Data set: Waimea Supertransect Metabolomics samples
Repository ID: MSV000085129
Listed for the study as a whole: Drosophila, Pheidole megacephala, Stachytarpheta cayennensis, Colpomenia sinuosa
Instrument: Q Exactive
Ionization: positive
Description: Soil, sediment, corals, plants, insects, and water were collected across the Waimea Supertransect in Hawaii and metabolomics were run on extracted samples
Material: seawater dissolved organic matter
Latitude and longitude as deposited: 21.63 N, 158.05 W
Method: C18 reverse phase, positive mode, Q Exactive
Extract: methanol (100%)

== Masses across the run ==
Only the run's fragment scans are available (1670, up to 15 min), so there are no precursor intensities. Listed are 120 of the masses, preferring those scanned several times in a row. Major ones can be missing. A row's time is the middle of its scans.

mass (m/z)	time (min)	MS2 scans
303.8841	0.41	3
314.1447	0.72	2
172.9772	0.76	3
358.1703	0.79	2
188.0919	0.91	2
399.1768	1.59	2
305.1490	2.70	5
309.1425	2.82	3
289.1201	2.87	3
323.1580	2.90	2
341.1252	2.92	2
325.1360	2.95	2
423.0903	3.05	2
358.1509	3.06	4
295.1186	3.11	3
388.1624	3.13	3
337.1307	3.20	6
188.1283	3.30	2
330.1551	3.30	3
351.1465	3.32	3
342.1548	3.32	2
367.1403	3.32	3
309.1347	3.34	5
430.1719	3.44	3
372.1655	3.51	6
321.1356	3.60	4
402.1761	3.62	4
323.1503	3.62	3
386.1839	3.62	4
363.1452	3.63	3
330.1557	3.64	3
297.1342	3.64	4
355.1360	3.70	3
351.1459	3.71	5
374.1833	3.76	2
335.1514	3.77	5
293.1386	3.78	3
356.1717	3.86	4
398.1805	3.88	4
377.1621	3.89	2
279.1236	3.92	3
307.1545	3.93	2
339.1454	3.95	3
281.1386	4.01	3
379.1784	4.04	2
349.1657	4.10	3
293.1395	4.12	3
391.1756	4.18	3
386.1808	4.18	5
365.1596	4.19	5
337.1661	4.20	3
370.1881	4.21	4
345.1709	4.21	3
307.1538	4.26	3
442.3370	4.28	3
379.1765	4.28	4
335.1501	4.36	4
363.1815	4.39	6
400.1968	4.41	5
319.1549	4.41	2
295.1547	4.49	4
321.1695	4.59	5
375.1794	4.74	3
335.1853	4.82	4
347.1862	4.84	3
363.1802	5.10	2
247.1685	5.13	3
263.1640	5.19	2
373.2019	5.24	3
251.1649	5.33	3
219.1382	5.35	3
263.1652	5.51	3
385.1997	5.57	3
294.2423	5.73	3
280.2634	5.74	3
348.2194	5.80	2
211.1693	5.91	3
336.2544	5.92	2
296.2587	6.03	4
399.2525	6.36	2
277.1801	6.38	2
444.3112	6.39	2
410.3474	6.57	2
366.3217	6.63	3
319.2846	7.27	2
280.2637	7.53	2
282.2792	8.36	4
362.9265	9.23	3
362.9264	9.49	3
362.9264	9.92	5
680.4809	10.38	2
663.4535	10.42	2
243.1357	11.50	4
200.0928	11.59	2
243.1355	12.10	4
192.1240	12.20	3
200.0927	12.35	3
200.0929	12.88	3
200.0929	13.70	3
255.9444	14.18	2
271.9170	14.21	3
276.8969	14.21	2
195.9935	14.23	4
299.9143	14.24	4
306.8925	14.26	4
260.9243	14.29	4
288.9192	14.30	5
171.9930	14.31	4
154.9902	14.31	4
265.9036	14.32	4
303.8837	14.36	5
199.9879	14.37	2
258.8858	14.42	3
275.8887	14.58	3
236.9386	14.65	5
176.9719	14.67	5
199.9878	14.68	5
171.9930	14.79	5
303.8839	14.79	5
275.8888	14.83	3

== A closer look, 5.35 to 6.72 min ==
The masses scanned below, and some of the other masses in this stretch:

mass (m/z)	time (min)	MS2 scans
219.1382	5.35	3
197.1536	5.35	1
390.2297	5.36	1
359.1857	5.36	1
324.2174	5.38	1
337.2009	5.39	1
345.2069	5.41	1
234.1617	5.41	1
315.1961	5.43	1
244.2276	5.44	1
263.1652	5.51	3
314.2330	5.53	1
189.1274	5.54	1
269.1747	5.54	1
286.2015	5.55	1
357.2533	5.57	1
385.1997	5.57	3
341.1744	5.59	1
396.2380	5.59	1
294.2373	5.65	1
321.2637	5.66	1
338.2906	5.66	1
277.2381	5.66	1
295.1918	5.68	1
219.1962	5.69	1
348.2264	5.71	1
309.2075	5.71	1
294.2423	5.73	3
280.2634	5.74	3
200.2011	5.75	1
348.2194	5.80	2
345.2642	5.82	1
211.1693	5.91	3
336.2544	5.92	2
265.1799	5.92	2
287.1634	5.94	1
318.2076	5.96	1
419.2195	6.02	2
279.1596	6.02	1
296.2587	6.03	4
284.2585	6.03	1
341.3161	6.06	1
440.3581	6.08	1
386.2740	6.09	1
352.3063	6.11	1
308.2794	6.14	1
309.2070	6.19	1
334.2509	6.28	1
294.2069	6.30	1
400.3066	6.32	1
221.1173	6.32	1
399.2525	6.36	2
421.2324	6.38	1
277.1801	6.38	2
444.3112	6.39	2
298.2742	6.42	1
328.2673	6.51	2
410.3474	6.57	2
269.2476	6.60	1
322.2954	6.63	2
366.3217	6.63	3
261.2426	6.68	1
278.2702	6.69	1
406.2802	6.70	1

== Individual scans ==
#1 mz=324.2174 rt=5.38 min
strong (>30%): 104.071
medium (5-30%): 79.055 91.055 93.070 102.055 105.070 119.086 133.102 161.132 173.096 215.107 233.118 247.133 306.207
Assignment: Ion formula C18H30NO4+; adduct and structure open.
Peaks: 79.055 = C6H7+; 91.055 = C7H7+; 93.070 = C7H9+; 102.055 = C4H8NO2+; 104.071 = C4H10NO2+; 105.070 = C8H9+; 119.086 = C9H11+; 133.102 = C10H13+; 161.132 = C12H17+; 173.096 = C12H13O+; 247.133 = C15H19O3+; 306.207 = C18H28NO3+

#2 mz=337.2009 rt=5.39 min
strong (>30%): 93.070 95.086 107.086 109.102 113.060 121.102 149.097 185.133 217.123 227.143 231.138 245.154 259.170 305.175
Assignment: Ion formula C19H29O5+; adduct and structure open. This ion alone may not settle the call.
Peaks: 93.070 = C7H9+; 95.086 = C7H11+; 107.086 = C8H11+; 109.102 = C8H13+; 113.060 = C6H9O2+; 121.102 = C9H13+; 149.097 = C10H13O+; 185.133 = C14H17+; 217.123 = C14H17O2+; 227.143 = C16H19O+; 231.138 = C15H19O2+; 245.154 = C16H21O2+; 259.170 = C17H23O2+; 305.175 = C18H25O4+

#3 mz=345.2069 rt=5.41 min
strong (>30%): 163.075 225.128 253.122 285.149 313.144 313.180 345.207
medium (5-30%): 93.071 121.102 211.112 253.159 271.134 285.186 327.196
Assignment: Ion formula C21H29O4+; adduct and structure open.
Peaks: 93.071 = C7H9+; 121.102 = C9H13+; 163.075 = C10H11O2+; 211.112 = C15H15O+; 225.128 = C16H17O+; 253.159 = C18H21O+; 271.134 = C17H19O3+; 285.149 = C18H21O3+; 285.186 = C19H25O2+; 313.180 = C20H25O3+; 327.196 = C21H27O3+; 345.207 = C21H29O4+ precursor

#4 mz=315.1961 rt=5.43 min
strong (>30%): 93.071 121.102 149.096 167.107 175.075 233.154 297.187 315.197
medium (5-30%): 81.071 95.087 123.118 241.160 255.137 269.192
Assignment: Ion formula C20H27O3+; adduct and structure open.
Peaks: 81.071 = C6H9+; 93.071 = C7H9+; 95.087 = C7H11+; 121.102 = C9H13+; 123.118 = C9H15+; 149.096 = C10H13O+; 167.107 = C10H15O2+; 175.075 = C11H11O2+; 233.154 = C15H21O2+; 241.160 = C17H21O+; 255.137 = C17H19O2+; 269.192 = C19H25O+; 297.187 = C20H25O2+; 315.197 = C20H27O3+ precursor

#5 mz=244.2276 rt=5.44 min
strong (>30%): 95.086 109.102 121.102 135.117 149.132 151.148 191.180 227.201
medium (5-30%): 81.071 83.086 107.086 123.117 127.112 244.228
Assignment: Ion formula C14H30NO2+; adduct and structure open.
Peaks: 81.071 = C6H9+; 83.086 = C6H11+; 95.086 = C7H11+; 107.086 = C8H11+; 109.102 = C8H13+; 121.102 = C9H13+; 123.117 = C9H15+; 127.112 = C8H15O+; 149.132 = C11H17+; 151.148 = C11H19+; 191.180 = C14H23+; 227.201 = C14H27O2+; 244.228 = C14H30NO2+ precursor

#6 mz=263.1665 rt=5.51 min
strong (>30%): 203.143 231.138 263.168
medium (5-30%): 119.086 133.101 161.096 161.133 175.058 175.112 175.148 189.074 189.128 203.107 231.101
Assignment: By mass alone: 161.133 C12H17+, 119.086 C9H11+. Formula: undetermined. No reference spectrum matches.

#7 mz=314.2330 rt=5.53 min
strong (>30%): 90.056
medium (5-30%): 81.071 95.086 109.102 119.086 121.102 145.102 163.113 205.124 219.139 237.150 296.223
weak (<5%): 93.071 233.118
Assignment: Ion formula C17H32NO4+; adduct and structure open. Likely class: Carboxylic acids and derivatives.
Peaks: 81.071 = C6H9+; 90.056 = C3H8NO2+; 93.071 = C7H9+; 95.086 = C7H11+; 109.102 = C8H13+; 119.086 = C9H11+; 121.102 = C9H13+; 145.102 = C11H13+; 163.113 = C11H15O+; 219.139 = C14H19O2+; 237.150 = C14H21O3+; 296.223 = C17H30NO3+

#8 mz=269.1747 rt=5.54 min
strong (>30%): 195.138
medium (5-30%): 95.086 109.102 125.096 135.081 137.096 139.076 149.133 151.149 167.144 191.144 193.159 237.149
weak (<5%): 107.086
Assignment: C15H25O4+; most likely C15H24O4 as [M+H]+. No structure assigned.
Peaks: 95.086 = C7H11+; 107.086 = C8H11+; 109.102 = C8H13+; 125.096 = C8H13O+; 135.081 = C9H11O+; 137.096 = C9H13O+; 139.076 = C8H11O2+; 149.133 = C11H17+; 151.149 = C11H19+; 167.144 = C11H19O+; 191.144 = C13H19O+; 193.159 = C13H21O+; 195.138 = C12H19O2+; 237.149 = C14H21O3+

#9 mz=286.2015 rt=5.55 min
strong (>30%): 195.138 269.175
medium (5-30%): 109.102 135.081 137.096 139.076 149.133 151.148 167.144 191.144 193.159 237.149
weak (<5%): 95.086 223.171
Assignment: Comes out with scan 8, and together they fit one molecule, C15H24O4, as [M+H]+ there and [M+NH4]+ here. So this ion is probably C15H28NO4+.
Peaks: 95.086 = C7H11+; 109.102 = C8H13+; 135.081 = C9H11O+; 137.096 = C9H13O+; 139.076 = C8H11O2+; 149.133 = C11H17+; 151.148 = C11H19+; 167.144 = C11H19O+; 191.144 = C13H19O+; 193.159 = C13H21O+; 195.138 = C12H19O2+; 223.171 = C14H23O2+; 237.149 = C14H21O3+; 269.175 = C15H25O4+

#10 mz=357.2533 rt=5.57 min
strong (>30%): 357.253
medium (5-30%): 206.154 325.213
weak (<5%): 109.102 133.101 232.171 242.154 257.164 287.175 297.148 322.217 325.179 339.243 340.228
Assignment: Precursor loses NH3 to 340.228, H2O to 339.243, H2O + NH3 to 322.217. By mass alone: 133.101 C10H13+, 109.102 C8H13+. Formula: undetermined. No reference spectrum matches.

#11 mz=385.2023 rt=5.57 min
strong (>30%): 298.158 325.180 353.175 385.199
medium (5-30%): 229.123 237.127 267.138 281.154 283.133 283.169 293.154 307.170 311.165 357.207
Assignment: Precursor loses CO to 357.207. Candidate ion formulas, none certain: C23H29O5+, score 0.90. Under C23H29O5+: peaks explained: 357.207 C22H29O4+, 353.175 C22H25O4+, 325.180 C21H25O3+, 311.165 C20H23O3+, 307.170 C21H23O2+, 293.154 C20H21O2+, 283.169 C19H23O2+, 283.133 C18H19O3+, 281.154 C19H21O2+, 267.138 C18H19O2+, 237.127 C17H17O+, 229.123 C15H17O2+. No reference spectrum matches.

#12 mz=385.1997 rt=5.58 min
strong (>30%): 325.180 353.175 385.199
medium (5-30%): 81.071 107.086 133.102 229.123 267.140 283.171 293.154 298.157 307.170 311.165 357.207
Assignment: Precursor loses CO to 357.207, CH4O to 353.175, C2H4O2 to 325.180. Candidate ion formulas, none certain: C23H29O5+, score 0.88. Under C23H29O5+: fragments: 357.207 C22H29O4+, 353.175 C22H25O4+, 325.180 C21H25O3+, 311.165 C20H23O3+, 307.170 C21H23O2+, 293.154 C20H21O2+, 283.171 C19H23O2+, 267.140 C18H19O2+, 229.123 C15H17O2+, 133.102 C10H13+, 107.086 C8H11+, 81.071 C6H9+. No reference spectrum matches.

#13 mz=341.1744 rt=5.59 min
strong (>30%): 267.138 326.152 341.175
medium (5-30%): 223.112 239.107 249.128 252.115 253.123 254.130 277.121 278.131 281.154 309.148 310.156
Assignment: Ion formula C21H25O4+; adduct and structure open.
Peaks: 223.112 = C16H15O+; 239.107 = C16H15O2+; 249.128 = C18H17O+; 252.115 = C17H16O2+•; 253.123 = C17H17O2+; 254.130 = C17H18O2+•; 267.138 = C18H19O2+; 281.154 = C19H21O2+; 309.148 = C20H21O3+; 326.152 = C20H22O4+•; 341.175 = C21H25O4+ precursor

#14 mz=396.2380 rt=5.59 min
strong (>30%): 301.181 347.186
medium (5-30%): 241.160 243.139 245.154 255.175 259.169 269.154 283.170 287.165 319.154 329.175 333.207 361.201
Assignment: C21H34NO6+; most likely C21H30O6 as [M+NH4]+. No structure assigned.
Peaks: 245.154 = C16H21O2+; 255.175 = C18H23O+; 259.169 = C17H23O2+; 269.154 = C18H21O2+; 283.170 = C19H23O2+; 287.165 = C18H23O3+; 301.181 = C19H25O3+; 319.154 = C18H23O5+; 329.175 = C20H25O4+; 333.207 = C20H29O4+; 347.186 = C20H27O5+; 361.201 = C21H29O5+

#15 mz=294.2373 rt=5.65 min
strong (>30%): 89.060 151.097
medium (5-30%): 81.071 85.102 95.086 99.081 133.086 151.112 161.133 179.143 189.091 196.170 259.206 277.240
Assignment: By mass alone: 89.060 C4H9O2+, 85.102 C6H13+, 81.071 C6H9+. Commonly read as 89.060 (polyethylene glycol unit), though other structures fit. Formula: undetermined. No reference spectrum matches.

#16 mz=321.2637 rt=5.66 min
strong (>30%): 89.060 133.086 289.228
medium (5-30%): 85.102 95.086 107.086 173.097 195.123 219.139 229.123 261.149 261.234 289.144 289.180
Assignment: C17H37O5+; most likely C17H36O5 as [M+H]+. No structure assigned. This scan alone may not settle the call.
Peaks: 85.102 = C6H13+; 95.086 = C7H11+; 107.086 = C8H11+; 195.123 = C8H19O5+
Possible structures for C17H36O5 [M+H]+ (probability): 2-[2-[2-(2-nonoxyethoxy)ethoxy]ethoxy]ethanol, CCCCCCCCCOCCOCCOCCOCCO: 44%; 2-[2-[2-[2-(7-methyloctoxy)ethoxy]ethoxy]ethoxy]ethanol, CC(C)CCCCCCOCCOCCOCCOCCO: 4%; 2-[2-[2-[2-(2-methyloctoxy)ethoxy]ethoxy]ethoxy]ethanol, CCCCCCC(C)COCCOCCOCCOCCO: 3%; 2-[2-[2-[2-(3-methyloctoxy)ethoxy]ethoxy]ethoxy]ethanol, CCCCCC(C)CCOCCOCCOCCOCCO: 3%; 2-[2-[2-[2-(6-methyloctoxy)ethoxy]ethoxy]ethoxy]ethanol, CCC(C)CCCCCOCCOCCOCCOCCO: 3%; not listed: 43%

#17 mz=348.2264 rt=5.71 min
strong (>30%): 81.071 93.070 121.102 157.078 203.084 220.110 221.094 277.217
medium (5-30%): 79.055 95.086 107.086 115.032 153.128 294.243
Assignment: By mass alone: 121.102 C9H13+, 107.086 C8H11+, 95.086 C7H11+, 93.070 C7H9+, 81.071 C6H9+, 79.055 C6H7+. Formula: undetermined. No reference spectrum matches.

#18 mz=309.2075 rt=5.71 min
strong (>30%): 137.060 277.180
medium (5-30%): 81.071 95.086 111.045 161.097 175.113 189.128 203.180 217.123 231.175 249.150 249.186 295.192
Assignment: C18H29O4+; most likely C18H28O4 as [M+H]+. No structure assigned.
Peaks: 81.071 = C6H9+; 95.086 = C7H11+; 111.045 = C6H7O2+; 137.060 = C8H9O2+; 161.097 = C11H13O+; 175.113 = C12H15O+; 189.128 = C13H17O+; 203.180 = C15H23+; 231.175 = C16H23O+; 249.150 = C15H21O3+; 249.186 = C16H25O2+; 277.180 = C17H25O3+; 295.192 = C17H27O4+

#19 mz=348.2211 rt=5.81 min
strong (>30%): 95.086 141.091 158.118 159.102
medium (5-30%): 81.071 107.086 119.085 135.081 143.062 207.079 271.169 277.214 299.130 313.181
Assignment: By mass alone: 107.086 C8H11+, 95.086 C7H11+, 81.071 C6H9+. Formula: undetermined. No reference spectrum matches.

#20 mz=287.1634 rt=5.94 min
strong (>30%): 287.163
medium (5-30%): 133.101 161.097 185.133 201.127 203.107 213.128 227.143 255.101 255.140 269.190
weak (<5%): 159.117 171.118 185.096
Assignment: Precursor loses C2H4O2 to 227.143. By mass alone: 171.118 C13H15+, 133.101 C10H13+. Formula: undetermined. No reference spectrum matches.

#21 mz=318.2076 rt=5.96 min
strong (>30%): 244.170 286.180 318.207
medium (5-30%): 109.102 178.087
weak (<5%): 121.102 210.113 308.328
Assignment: Candidate ion formulas, none certain: C19H28NO3+, score 0.83. If right, neutral C19H27NO3, [M+H]+. Under C19H28NO3+: fragments: 286.180 C18H24NO2+, 244.170 C16H22NO+, 210.113 C11H16NO3+, 178.087 C10H12NO2+, 109.102 C8H13+. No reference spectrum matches.

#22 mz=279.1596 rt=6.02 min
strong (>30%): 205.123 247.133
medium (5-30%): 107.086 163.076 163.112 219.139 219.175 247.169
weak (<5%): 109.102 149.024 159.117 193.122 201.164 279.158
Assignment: C16H23O4+; most likely C16H22O4 as [M+H]+. No structure assigned.
Peaks: 107.086 = C8H11+; 109.102 = C8H13+; 149.024 = C8H5O3+; 163.076 = C10H11O2+; 163.112 = C11H15O+; 201.164 = C15H21+; 205.123 = C13H17O2+; 219.139 = C14H19O2+; 247.133 = C15H19O3+; 279.158 = C16H23O4+ precursor

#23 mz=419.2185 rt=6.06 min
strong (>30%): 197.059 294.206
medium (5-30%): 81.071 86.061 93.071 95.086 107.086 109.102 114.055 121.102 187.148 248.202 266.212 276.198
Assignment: By mass alone: 121.102 C9H13+, 114.055 C5H8NO2+, 109.102 C8H13+, 107.086 C8H11+, 95.086 C7H11+, 93.071 C7H9+, 86.061 C4H8NO+, 81.071 C6H9+. Candidate ion formulas, none certain: C22H31N2O6+, score 0.16. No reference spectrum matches.

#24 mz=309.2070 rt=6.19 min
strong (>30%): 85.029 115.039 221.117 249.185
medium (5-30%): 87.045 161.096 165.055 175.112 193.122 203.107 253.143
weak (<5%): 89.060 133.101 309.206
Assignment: C18H29O4+; most likely C18H28O4 as [M+H]+. No structure assigned.
Peaks: 85.029 = C4H5O2+; 87.045 = C4H7O2+; 115.039 = C5H7O3+; 133.101 = C10H13+; 161.096 = C11H13O+; 165.055 = C9H9O3+; 175.112 = C12H15O+; 193.122 = C12H17O2+; 221.117 = C13H17O3+; 249.185 = C16H25O2+; 253.143 = C14H21O4+; 309.206 = C18H29O4+ precursor

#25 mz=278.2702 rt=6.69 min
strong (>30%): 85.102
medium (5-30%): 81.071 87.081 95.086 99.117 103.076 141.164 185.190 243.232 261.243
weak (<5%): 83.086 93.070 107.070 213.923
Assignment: C15H36NO3+; most likely C15H32O3 as [M+NH4]+. No structure assigned.
Peaks: 81.071 = C6H9+; 83.086 = C6H11+; 85.102 = C6H13+; 87.081 = C5H11O+; 93.070 = C7H9+; 95.086 = C7H11+; 99.117 = C7H15+; 103.076 = C5H11O2+; 141.164 = C10H21+; 185.190 = C12H25O+; 243.232 = C15H31O2+; 261.243 = C15H33O3+
Possible structures for C15H32O3 [M+NH4]+ (probability): CCCCCCCCCCOCCOCC(C)O (in silico): 19%; not listed: 81%

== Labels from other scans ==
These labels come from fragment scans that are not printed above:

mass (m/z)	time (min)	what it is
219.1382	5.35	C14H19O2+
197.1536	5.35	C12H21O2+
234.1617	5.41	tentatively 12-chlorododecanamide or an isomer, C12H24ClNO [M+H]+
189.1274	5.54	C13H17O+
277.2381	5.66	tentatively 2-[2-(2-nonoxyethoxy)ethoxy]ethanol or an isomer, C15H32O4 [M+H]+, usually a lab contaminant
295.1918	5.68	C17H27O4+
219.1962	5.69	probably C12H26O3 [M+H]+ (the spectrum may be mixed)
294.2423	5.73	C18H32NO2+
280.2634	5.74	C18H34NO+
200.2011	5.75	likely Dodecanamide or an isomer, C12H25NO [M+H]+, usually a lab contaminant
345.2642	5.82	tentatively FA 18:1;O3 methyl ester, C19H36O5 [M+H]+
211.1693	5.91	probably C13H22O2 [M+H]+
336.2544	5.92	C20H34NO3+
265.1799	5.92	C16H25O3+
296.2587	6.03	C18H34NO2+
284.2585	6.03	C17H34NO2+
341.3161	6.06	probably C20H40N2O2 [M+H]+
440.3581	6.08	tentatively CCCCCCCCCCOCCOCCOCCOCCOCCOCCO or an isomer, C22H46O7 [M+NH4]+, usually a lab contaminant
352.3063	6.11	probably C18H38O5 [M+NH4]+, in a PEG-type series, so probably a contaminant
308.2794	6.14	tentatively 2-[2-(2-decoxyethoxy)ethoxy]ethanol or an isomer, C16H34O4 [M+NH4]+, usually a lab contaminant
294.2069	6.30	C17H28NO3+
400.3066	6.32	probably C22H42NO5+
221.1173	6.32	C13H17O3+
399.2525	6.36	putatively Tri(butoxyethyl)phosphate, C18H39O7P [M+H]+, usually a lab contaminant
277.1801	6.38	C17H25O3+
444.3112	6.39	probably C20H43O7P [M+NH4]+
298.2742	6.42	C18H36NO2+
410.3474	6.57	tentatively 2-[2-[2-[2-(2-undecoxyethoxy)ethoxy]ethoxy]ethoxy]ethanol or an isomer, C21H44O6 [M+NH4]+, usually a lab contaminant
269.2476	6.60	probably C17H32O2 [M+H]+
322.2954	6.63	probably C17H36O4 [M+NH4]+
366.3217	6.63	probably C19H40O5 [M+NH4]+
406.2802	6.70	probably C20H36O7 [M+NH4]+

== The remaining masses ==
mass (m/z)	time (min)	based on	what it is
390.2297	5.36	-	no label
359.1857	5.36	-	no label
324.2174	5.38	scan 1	C18H30NO4+
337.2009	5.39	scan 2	probably C19H29O5+
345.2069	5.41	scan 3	C21H29O4+
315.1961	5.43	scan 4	C20H27O3+
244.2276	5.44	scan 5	C14H30NO2+
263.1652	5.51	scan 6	no label
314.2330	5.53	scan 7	C17H32NO4+
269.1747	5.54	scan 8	probably C15H24O4 [M+H]+
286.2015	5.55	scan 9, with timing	probably [M+NH4]+ of the molecule that gives 269.1747 (C15H24O4)
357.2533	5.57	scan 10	no label
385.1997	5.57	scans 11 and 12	no label
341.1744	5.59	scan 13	C21H25O4+
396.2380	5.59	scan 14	probably C21H30O6 [M+NH4]+
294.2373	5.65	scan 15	no label
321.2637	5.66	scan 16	probably C17H36O5 [M+H]+
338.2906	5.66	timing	probably [M+NH4]+ of the molecule that gives 321.2637 (C17H36O5)
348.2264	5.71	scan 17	no label
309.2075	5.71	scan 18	probably C18H28O4 [M+H]+
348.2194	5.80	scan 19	no label
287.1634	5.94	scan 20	no label
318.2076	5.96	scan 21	no label
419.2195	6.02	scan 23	no label
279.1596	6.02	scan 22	probably C16H22O4 [M+H]+
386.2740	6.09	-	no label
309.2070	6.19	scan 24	probably C18H28O4 [M+H]+
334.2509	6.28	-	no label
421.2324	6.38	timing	probably [M+Na]+ of the molecule that gives 399.2525 (putatively Tri(butoxyethyl)phosphate), usually a lab contaminant
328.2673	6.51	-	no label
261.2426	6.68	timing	probably [M+H]+ of the molecule that gives 278.2702 (C15H32O3)
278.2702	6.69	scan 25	probably C15H32O3 [M+NH4]+

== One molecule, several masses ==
- At 5.54 min, 2 masses probably come from one molecule, C15H24O4: 269.1747 [M+H]+ and 286.2015 [M+NH4]+.
- At 5.66 min, 2 masses probably come from one molecule, C17H36O5: 321.2637 [M+H]+ and 338.2906 [M+NH4]+.
- At 6.36 min, 2 masses probably come from one molecule, putatively Tri(butoxyethyl)phosphate (C18H39O7P), usually a lab contaminant: 399.2525 [M+H]+ and 421.2324 [M+Na]+.
- At 6.69 min, 2 masses probably come from one molecule, C15H32O3: 278.2702 [M+NH4]+ and 261.2426 [M+H]+.